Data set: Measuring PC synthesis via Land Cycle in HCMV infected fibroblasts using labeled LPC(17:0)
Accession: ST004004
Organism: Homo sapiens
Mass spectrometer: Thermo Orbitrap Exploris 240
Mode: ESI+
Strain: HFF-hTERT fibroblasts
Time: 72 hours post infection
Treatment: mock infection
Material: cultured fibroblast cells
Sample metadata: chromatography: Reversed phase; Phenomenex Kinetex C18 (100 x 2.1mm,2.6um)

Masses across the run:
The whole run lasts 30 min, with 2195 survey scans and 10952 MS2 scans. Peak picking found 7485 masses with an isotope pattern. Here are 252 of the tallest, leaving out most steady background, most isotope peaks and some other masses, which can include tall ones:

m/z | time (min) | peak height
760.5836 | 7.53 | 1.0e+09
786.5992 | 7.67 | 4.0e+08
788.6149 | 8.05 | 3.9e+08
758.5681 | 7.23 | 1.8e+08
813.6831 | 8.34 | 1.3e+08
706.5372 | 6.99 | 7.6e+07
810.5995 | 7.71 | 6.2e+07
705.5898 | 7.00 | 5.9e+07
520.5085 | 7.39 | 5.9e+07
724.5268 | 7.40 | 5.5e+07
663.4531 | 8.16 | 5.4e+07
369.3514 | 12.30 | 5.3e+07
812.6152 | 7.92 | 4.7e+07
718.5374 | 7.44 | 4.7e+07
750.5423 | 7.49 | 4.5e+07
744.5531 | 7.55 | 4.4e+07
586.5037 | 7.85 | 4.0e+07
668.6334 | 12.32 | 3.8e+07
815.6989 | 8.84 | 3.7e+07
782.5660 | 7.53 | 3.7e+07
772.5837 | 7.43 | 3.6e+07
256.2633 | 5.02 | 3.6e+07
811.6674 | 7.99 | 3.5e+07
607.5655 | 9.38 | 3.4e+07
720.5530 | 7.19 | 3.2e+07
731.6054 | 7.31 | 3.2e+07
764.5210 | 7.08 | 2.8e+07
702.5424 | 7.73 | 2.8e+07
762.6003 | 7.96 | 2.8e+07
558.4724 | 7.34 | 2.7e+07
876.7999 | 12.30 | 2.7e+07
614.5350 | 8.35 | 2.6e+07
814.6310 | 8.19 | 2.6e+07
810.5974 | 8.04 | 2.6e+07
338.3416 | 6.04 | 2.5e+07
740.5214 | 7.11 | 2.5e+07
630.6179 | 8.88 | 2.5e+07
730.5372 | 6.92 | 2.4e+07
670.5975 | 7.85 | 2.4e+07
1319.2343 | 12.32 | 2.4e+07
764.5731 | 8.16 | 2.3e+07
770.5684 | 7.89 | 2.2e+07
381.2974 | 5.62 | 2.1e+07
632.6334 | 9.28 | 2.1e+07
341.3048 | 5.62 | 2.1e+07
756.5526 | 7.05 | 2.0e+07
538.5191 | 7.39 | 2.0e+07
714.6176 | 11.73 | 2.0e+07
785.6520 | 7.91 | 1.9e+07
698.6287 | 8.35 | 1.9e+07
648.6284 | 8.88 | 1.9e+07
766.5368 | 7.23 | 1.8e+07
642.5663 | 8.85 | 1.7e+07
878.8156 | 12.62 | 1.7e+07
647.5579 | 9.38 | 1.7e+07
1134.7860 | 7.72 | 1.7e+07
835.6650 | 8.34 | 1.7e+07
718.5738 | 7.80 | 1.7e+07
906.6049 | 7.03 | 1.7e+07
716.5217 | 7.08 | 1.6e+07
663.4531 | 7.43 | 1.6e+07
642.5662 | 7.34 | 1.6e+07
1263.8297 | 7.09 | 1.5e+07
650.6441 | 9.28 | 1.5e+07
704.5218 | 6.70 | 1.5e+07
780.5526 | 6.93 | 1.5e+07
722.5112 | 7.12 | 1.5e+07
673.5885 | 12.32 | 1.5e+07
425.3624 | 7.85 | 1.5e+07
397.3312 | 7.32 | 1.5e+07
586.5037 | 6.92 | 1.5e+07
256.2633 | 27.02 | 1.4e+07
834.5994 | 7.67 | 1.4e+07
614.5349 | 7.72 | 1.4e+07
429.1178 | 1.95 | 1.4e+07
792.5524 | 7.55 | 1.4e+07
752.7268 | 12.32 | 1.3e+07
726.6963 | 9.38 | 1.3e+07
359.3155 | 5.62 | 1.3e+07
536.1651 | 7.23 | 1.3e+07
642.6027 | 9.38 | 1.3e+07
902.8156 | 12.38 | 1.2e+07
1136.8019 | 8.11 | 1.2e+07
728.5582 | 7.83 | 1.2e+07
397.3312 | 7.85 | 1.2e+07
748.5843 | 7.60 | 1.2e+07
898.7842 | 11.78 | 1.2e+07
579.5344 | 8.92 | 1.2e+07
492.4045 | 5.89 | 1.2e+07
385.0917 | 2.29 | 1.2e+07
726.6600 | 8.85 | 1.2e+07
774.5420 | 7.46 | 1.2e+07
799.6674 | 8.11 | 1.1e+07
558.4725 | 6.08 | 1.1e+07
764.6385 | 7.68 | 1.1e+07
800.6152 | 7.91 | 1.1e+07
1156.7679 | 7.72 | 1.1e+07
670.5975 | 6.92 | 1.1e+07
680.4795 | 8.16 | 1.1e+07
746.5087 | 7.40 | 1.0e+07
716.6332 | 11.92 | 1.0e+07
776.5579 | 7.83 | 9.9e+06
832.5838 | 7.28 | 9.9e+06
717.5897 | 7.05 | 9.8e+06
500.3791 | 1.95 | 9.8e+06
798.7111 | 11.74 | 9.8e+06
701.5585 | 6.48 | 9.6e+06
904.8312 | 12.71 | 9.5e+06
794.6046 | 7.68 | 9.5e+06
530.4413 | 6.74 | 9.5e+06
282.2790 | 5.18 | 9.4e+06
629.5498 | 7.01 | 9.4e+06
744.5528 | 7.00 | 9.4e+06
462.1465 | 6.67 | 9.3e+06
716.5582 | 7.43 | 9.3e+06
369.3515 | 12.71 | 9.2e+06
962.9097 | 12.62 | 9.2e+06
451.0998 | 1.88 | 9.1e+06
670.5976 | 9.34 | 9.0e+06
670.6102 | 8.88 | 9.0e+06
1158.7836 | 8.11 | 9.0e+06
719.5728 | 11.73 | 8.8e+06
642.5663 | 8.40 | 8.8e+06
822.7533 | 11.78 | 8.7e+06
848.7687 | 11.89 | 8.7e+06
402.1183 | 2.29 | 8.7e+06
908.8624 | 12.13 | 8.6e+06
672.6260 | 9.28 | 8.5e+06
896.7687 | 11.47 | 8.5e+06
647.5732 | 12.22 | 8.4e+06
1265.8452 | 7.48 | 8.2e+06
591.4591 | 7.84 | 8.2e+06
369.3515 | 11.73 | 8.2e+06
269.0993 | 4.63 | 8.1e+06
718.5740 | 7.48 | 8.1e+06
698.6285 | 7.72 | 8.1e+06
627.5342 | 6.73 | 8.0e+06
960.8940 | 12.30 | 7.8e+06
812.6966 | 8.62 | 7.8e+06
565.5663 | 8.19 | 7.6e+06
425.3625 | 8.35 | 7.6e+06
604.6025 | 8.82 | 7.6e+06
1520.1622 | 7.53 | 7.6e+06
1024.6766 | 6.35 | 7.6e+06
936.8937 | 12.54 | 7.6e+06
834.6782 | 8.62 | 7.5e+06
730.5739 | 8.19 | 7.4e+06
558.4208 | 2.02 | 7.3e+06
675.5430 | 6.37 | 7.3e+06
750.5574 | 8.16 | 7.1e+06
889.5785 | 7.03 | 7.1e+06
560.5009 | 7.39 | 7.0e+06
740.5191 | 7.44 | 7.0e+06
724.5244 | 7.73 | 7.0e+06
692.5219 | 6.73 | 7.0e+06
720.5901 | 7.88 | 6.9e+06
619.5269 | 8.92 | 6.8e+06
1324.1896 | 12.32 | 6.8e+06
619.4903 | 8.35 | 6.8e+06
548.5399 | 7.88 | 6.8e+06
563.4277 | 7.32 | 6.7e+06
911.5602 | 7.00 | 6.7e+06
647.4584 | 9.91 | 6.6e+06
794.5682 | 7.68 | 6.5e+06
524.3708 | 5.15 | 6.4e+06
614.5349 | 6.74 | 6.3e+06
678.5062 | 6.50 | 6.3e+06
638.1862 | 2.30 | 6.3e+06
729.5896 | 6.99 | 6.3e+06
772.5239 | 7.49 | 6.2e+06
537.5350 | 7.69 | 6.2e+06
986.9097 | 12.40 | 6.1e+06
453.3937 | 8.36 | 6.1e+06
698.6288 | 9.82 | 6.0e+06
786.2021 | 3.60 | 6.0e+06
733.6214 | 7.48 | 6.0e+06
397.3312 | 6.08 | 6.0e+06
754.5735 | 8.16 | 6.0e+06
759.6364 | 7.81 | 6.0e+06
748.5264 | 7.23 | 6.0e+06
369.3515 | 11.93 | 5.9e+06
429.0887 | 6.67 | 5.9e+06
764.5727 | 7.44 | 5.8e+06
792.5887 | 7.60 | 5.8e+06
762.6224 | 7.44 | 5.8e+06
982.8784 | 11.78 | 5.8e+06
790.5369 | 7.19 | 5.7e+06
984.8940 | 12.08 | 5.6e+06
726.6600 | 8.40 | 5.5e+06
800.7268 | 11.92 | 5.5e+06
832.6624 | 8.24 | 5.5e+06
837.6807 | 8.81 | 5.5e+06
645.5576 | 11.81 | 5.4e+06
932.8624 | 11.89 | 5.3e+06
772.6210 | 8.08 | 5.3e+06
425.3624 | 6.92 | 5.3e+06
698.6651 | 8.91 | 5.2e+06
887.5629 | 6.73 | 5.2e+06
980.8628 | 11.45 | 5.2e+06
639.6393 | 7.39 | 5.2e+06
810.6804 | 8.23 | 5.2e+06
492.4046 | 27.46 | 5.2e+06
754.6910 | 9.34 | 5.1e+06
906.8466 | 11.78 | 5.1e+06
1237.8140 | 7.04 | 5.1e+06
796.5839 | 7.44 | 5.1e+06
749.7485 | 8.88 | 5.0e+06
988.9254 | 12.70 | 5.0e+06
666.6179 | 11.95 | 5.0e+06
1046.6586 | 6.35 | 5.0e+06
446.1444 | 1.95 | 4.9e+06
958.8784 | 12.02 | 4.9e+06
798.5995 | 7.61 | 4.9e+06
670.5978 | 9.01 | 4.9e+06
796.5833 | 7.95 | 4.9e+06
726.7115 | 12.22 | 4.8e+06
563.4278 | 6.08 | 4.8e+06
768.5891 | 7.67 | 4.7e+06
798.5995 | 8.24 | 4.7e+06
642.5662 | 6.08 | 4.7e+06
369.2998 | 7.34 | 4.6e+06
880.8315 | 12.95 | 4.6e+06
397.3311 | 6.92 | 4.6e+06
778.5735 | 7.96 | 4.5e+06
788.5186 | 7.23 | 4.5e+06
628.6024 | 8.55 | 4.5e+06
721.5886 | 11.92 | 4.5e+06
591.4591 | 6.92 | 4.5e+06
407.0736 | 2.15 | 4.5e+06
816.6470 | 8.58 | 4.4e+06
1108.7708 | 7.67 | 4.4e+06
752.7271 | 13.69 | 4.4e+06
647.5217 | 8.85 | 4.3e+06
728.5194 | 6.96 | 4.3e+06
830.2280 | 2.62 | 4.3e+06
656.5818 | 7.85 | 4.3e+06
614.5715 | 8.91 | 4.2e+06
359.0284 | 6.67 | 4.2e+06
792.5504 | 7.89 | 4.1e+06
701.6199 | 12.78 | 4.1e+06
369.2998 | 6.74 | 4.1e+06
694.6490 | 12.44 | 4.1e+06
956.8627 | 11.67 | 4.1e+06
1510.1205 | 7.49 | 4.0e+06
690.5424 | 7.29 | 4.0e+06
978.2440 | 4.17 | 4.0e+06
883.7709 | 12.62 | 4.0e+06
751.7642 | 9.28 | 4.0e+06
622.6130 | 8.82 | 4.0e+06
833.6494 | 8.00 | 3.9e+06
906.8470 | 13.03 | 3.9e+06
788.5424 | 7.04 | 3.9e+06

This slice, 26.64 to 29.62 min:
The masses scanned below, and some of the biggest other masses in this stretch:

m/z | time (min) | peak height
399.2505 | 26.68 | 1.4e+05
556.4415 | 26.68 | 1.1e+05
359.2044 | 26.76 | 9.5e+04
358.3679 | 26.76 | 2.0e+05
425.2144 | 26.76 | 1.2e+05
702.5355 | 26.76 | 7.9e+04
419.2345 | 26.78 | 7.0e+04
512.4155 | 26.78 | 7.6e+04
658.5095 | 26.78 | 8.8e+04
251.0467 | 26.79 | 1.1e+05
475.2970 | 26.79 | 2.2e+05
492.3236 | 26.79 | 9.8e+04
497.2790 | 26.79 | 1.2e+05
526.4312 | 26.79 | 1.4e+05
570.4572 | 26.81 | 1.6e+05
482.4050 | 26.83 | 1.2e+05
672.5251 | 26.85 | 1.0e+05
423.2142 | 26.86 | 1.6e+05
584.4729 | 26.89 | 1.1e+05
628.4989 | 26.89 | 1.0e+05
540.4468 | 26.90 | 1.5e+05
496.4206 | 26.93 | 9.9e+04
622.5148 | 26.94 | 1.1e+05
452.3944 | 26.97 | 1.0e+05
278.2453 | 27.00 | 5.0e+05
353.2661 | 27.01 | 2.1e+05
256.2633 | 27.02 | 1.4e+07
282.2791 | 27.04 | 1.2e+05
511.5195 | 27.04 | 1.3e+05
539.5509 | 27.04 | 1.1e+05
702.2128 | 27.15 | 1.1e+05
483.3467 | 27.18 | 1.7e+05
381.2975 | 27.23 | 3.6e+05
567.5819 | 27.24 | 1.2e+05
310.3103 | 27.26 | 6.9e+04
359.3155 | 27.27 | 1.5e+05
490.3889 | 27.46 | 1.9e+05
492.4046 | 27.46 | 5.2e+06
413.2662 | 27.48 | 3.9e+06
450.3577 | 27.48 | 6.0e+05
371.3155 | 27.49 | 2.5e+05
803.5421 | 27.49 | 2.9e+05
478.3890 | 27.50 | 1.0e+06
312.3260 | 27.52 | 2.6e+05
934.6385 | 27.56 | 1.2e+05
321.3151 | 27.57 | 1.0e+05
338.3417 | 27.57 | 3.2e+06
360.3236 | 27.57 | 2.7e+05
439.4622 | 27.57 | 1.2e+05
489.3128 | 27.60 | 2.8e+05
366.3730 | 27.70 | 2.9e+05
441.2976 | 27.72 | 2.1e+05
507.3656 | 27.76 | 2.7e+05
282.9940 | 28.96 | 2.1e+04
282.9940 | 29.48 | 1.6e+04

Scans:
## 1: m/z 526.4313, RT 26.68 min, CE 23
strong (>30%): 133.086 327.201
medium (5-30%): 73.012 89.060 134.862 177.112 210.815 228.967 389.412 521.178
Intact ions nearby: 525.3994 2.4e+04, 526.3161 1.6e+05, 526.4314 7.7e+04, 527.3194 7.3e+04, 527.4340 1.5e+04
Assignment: Likely formula C27H56O8 ([M+NH4]+, ion C27H60NO8+). Class: Organooxygen compounds.
Possible structures for C27H56O8 [M+NH4]+ (probability):
- CCCCCCCCCCCC(C)OCCOCCOCCOCCOCCOCCOCCO (in silico) 0.07
- CCCCCCCCCCCCCOCCOCCOCCOCCOCCOCCOCCO 0.07
- none of these 0.86
Peaks:
- 327.201 C14H31O8+

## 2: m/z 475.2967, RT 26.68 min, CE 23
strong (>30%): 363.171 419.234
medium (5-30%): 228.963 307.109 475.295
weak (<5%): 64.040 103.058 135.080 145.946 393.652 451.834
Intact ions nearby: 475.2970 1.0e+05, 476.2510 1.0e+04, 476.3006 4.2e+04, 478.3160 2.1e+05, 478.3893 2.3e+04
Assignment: [M+H]+ of C28H43O4P; best candidate, uncertain: bis(2,4-ditert-butylphenyl) hydrogen phosphate, CC(C)(C)c1ccc(OP(=O)(O)Oc2ccc(C(C)(C)C)cc2C(C)(C)C)c(C(C)(C)C)c1.
Possible structures for C28H43O4P [M+H]+ (probability):
- bis(2,4-ditert-butylphenyl) hydrogen phosphate, CC(C)(C)c1ccc(OP(=O)(O)Oc2ccc(C(C)(C)C)cc2C(C)(C)C)c(C(C)(C)C)c1 0.54
- none of these 0.46
Peaks:
- 135.080 C9H11O+
- 307.109 C16H20O4P+
- 363.171 C20H28O4P+
- 419.234 C24H36O4P+ (C4H8 lost)
- 475.295 precursor

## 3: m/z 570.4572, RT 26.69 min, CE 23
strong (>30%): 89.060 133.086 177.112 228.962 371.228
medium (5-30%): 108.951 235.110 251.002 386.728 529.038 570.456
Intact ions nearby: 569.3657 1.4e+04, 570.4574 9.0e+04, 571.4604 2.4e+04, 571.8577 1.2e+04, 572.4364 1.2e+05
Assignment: Likely formula C29H60O9 ([M+NH4]+, ion C29H64NO9+).
Possible structures for C29H60O9 [M+NH4]+ (probability):
- CCCCCCCCCCCC(C)OCCOCCOCCOCCOCCOCCOCCOCCO 0.42
- CCCCCCCCCCCCCOCCOCCOCCOCCOCCOCCOCCOCCO 0.04
- CCCCCCCCCCC(CC)OCCOCCOCCOCCOCCOCCOCCOCCO (in silico) 0.03
- none of these 0.51
Peaks:
- 89.060 C4H9O2+
- 133.086 C6H13O3+
- 177.112 C8H17O4+
- 371.228 C16H35O9+
- 570.456 precursor

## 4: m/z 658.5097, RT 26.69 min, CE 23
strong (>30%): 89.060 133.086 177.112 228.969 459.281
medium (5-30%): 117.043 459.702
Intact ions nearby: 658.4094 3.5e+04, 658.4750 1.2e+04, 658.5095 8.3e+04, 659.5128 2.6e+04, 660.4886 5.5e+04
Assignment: Best ion formula, uncertain: C33H72NO11+.
Possible structures for C33H68O11 [M+NH4]+ (probability):
- C13-Alcohol-10-ethoxylate, CCCCCCCCCCCCCOCCOCCOCCOCCOCCOCCOCCOCCOCCOCCO 0.19
- CCCCCCCCCCCC(C)OCCOCCOCCOCCOCCOCCOCCOCCOCCOCCO 0.06
- none of these 0.75
Peaks:
- 89.060 C4H9O2+
- 133.086 C6H13O3+
- 177.112 C8H17O4+
- 459.281 C20H43O11+

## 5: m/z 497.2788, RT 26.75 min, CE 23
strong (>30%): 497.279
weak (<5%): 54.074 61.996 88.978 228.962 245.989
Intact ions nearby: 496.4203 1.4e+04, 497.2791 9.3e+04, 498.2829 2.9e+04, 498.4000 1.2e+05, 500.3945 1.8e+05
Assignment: Elutes with scan 2, and the two masses fit one molecule, C28H43O4P, as [M+H]+ there and [M+Na]+ here. So this ion is probably C28H43NaO4P+.

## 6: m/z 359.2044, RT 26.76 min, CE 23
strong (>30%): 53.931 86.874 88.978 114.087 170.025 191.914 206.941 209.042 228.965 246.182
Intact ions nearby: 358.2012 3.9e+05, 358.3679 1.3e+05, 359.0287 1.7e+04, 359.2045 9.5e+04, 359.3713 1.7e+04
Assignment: Best ion formula, uncertain: C21H28NO4+. The selected precursor is its M+1 isotope peak.

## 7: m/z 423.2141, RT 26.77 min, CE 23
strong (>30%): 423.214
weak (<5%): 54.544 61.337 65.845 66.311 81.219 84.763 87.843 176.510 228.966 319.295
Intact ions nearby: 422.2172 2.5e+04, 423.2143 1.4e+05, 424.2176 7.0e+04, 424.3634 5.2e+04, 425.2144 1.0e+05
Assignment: Best ion formula, uncertain: C24H32NaO5+. Another ion of the same compound would help confirm this.

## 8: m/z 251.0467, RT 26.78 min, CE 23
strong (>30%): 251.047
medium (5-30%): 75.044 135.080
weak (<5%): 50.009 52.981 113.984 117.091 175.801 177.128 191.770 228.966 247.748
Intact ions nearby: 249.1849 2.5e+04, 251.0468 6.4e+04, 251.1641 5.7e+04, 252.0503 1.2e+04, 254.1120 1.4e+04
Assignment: Formula candidates: C12H12O4P+, score 0.38. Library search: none.

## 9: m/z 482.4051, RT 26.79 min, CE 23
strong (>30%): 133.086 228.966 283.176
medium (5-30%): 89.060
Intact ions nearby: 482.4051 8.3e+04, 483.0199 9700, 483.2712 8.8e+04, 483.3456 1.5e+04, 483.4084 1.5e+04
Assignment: Likely formula C25H52O7 ([M+NH4]+, ion C25H56NO7+). Class: Organooxygen compounds. A better scan would help confirm this.
Possible structures for C25H52O7 [M+NH4]+ (probability):
- CCCCCCCCCCCCCOCCOCCOCCOCCOCCOCCO 0.23
- CCCCCCCCCCCC(C)OCCOCCOCCOCCOCCOCCO (in silico) 0.05
- none of these 0.72
Peaks:
- 283.176 C12H27O7+

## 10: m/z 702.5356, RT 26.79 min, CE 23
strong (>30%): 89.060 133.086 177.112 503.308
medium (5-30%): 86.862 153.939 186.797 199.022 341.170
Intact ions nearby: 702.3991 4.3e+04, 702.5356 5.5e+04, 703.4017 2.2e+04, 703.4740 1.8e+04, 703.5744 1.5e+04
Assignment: Best ion formula, uncertain: C35H76NO12+.

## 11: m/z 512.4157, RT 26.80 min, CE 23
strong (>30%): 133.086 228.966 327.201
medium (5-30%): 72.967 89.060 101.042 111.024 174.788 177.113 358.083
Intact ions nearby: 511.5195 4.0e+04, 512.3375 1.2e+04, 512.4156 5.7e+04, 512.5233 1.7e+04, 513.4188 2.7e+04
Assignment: Likely formula C26H54O8 ([M+NH4]+, ion C26H58NO8+).
Possible structures for C26H54O8 [M+NH4]+ (probability):
- Dodecylheptaglycol, CCCCCCCCCCCCOCCOCCOCCOCCOCCOCCOCCO 0.46
- CCCCCCOCCOCCOCCOCCOCCOCCOCCOCCCCCC 0.06
- none of these 0.48
Peaks:
- 89.060 C4H9O2+
- 133.086 C6H13O3+
- 177.113 C8H17O4+
- 327.201 C14H31O8+

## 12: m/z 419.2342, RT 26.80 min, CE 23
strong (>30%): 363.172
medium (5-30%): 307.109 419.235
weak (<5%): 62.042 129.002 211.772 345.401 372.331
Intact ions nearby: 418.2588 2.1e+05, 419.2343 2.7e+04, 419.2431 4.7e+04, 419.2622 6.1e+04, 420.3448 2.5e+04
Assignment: Appears at about the same time as scan 2, which has this ion among its fragments, so it may be a piece formed before the scan. Without that clue: Best ion formula, uncertain: C24H36O4P+. The spectrum may be mixed.
Possible structures for C24H35O4P [M+H]+ (probability):
- bis(4-tert-butyl-2,6-dimethylphenyl) hydrogen phosphate, Cc1cc(C(C)(C)C)cc(C)c1OP(=O)(O)Oc1c(C)cc(C(C)(C)C)cc1C 0.13
- none of these 0.87
Peaks:
- 307.109 C16H20O4P+
- 363.172 C20H28O4P+ (C4H8 lost)
- 419.235 precursor

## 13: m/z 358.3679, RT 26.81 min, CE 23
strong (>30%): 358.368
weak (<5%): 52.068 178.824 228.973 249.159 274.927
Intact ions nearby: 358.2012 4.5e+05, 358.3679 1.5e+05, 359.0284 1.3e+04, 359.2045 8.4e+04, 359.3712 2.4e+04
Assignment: Best ion formula, uncertain: C22H48NO2+. The spectrum may be mixed.

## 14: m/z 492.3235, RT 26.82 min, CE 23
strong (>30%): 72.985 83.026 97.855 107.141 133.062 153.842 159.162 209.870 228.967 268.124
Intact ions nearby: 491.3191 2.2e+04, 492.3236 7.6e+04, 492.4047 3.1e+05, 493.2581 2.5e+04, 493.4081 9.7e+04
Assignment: Best ion formula, uncertain: C28H47NO4P+. Another ion of the same compound would help confirm this. The spectrum may be mixed.

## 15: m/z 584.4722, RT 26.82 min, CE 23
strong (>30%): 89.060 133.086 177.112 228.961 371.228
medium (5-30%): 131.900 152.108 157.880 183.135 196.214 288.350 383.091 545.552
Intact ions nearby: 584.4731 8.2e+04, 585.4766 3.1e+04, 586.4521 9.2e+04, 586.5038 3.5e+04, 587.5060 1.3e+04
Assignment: Likely formula C30H62O9 ([M+NH4]+, ion C30H66NO9+). A better scan would help confirm this.
Possible structures for C30H62O9 [M+NH4]+ (probability):
- CCCCCCCCCCCCCCOCCOCCOCCOCCOCCOCCOCCOCCO 0.35
- CCCCCCCCCCCCC(C)OCCOCCOCCOCCOCCOCCOCCOCCO (in silico) 0.03
- none of these 0.62
Peaks:
- 89.060 C4H9O2+
- 133.086 C6H13O3+
- 177.112 C8H17O4+
- 371.228 C16H35O9+

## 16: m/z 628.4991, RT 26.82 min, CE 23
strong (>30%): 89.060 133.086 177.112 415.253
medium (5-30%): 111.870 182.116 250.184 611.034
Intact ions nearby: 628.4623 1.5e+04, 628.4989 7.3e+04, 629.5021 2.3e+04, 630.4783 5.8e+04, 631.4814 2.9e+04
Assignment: Likely formula C32H66O10 ([M+NH4]+, ion C32H70NO10+).
Possible structures for C32H66O10 [M+NH4]+ (probability):
- CCCCCCCCCCCCCCOCCOCCOCCOCCOCCOCCOCCOCCOCCO 0.28
- CCCCCCCCCCCCC(C)OCCOCCOCCOCCOCCOCCOCCOCCOCCO (in silico) 0.07
- none of these 0.65
Peaks:
- 89.060 C4H9O2+
- 133.086 C6H13O3+
- 177.112 C8H17O4+
- 415.253 C18H39O10+

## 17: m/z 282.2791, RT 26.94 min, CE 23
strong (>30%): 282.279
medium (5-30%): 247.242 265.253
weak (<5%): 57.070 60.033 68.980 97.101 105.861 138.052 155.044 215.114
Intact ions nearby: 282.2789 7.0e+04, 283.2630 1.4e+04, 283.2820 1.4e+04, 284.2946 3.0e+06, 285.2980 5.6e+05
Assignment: Ion formula C18H36NO+; adduct and structure open.
Peaks:
- 57.070 C4H9+
- 97.101 C7H13+
- 247.242 C18H31+ (H2O + NH3 lost)
- 265.253 C18H33O+ (NH3 lost)
- 282.279 precursor

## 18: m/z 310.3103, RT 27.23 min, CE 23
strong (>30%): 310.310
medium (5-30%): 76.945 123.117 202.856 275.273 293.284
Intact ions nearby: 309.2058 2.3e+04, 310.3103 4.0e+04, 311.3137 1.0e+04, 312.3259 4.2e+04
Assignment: Ion formula C20H40NO+; adduct and structure open.
Peaks:
- 123.117 C9H15+
- 275.273 C20H35+ (H2O + NH3 lost)
- 293.284 C20H37O+ (NH3 lost)
- 310.310 precursor

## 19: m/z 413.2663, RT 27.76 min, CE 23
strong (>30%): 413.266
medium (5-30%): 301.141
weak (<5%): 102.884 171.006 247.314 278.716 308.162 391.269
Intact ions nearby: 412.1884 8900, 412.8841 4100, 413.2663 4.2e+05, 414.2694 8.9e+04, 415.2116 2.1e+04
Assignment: Tentatively Dioctyl Phthalate, CCCCCCCCOC(=O)c1ccccc1C(=O)OCCCCCCCC or a related isomer (C24H38O4, [M+Na]+).
Peaks:
- 301.141 C16H22NaO4+
- 413.266 precursor

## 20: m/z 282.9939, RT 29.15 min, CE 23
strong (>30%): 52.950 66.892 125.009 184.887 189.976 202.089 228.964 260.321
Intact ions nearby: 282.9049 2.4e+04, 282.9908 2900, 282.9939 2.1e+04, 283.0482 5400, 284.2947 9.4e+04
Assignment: Likely inorganic or metal-containing ion. The spectrum may be mixed.

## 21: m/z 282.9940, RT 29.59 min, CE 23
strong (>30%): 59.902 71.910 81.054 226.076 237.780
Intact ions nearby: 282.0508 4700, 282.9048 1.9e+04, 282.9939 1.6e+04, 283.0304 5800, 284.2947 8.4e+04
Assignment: Likely inorganic or metal-containing ion. The spectrum may be mixed.

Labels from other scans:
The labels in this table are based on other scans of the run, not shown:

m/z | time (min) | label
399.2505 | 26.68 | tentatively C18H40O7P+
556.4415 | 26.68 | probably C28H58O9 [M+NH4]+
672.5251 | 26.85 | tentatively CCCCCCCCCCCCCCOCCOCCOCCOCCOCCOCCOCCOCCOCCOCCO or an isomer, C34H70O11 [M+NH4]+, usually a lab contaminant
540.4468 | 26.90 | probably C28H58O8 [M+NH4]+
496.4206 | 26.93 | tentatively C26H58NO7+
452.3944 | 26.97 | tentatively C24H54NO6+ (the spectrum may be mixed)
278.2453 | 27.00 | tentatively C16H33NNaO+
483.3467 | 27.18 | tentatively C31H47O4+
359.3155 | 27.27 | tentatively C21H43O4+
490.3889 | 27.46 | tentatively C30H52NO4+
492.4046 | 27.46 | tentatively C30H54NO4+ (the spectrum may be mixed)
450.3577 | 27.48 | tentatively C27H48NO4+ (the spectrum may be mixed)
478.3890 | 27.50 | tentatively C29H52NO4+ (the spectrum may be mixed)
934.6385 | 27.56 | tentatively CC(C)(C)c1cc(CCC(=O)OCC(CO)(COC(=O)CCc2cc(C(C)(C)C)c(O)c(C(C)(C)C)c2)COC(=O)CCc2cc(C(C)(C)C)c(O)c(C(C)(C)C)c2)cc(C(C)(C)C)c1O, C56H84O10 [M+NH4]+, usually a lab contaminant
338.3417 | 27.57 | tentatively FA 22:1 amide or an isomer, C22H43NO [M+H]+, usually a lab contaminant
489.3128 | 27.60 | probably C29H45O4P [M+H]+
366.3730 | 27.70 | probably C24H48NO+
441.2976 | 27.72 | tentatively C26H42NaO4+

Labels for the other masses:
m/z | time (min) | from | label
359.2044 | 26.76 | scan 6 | perhaps an isotope peak of C21H28NO4+
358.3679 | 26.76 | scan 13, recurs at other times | tentatively C22H48NO2+ (the spectrum may be mixed) (perhaps background, or a peak's tail)
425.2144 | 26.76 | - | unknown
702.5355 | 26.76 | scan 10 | tentatively C35H76NO12+
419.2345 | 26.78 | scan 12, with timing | C24H36O4P+, probably an in-source fragment of the molecule that gives 475.2970 (C28H43O4P), usually a lab contaminant
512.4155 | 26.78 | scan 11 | probably C26H54O8 [M+NH4]+
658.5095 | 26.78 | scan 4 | tentatively C33H72NO11+
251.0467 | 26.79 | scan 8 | unknown
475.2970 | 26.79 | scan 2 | tentatively bis(2,4-ditert-butylphenyl) hydrogen phosphate, C28H43O4P [M+H]+, usually a lab contaminant
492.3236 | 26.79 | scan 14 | tentatively C28H47NO4P+ (the spectrum may be mixed)
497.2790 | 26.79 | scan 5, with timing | probably [M+Na]+ of the molecule that gives 475.2970 (C28H43O4P), usually a lab contaminant
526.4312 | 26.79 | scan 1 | probably C27H56O8 [M+NH4]+
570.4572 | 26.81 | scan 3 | probably C29H60O9 [M+NH4]+
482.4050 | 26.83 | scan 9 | probably C25H52O7 [M+NH4]+
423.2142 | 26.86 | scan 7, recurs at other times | tentatively C24H32NaO5+ (perhaps background, or a peak's tail)
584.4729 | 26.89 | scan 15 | probably C30H62O9 [M+NH4]+
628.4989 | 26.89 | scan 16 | probably C32H66O10 [M+NH4]+
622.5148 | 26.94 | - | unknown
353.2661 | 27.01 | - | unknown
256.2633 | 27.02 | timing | probably [M+H]+ of the molecule that gives 278.2453 (tentatively C16H33NO)
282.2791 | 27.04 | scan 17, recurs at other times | C18H36NO+ (perhaps background, or a peak's tail)
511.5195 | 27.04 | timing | probably [2M+H]+ of the molecule that gives 278.2453 (tentatively C16H33NO)
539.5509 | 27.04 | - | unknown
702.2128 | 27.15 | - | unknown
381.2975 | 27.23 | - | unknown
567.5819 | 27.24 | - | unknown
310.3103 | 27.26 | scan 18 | C20H40NO+
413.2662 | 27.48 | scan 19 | tentatively Dioctyl Phthalate or an isomer, C24H38O4 [M+Na]+, usually a lab contaminant
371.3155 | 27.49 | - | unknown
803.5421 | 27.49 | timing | probably [2M+Na]+ of the molecule that gives 413.2662 (tentatively Dioctyl Phthalate or an isomer), usually a lab contaminant
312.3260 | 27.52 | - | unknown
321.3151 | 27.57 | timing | probably [M+H-NH3]+ of the molecule that gives 338.3417 (tentatively FA 22:1 amide or an isomer), usually a lab contaminant
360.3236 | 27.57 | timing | probably [M+Na]+ of the molecule that gives 338.3417 (tentatively FA 22:1 amide or an isomer), usually a lab contaminant
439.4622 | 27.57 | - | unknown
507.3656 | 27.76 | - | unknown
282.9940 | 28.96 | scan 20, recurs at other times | probably an inorganic or metal-containing ion (perhaps background, or a peak's tail)
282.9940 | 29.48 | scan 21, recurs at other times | probably an inorganic or metal-containing ion (perhaps background, or a peak's tail)

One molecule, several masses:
- At 26.79 min, 3 masses probably come from one molecule, tentatively bis(2,4-ditert-butylphenyl) hydrogen phosphate (C28H43O4P), usually a lab contaminant: 475.2970 [M+H]+, 497.2790 [M+Na]+ and 419.2345 fragment.
- At 27.00 min, 3 masses probably come from one molecule, C16H33NO: 278.2453 [M+Na]+, 256.2633 [M+H]+ and 511.5195 [2M+H]+.
- At 27.48 min, 2 masses probably come from one molecule, tentatively Dioctyl Phthalate or an isomer (C24H38O4), usually a lab contaminant: 413.2662 [M+Na]+ and 803.5421 [2M+Na]+.
- At 27.57 min, 3 masses probably come from one molecule, tentatively FA 22:1 amide or an isomer (C22H43NO), usually a lab contaminant: 338.3417 [M+H]+, 360.3236 [M+Na]+ and 321.3151 [M+H-NH3]+.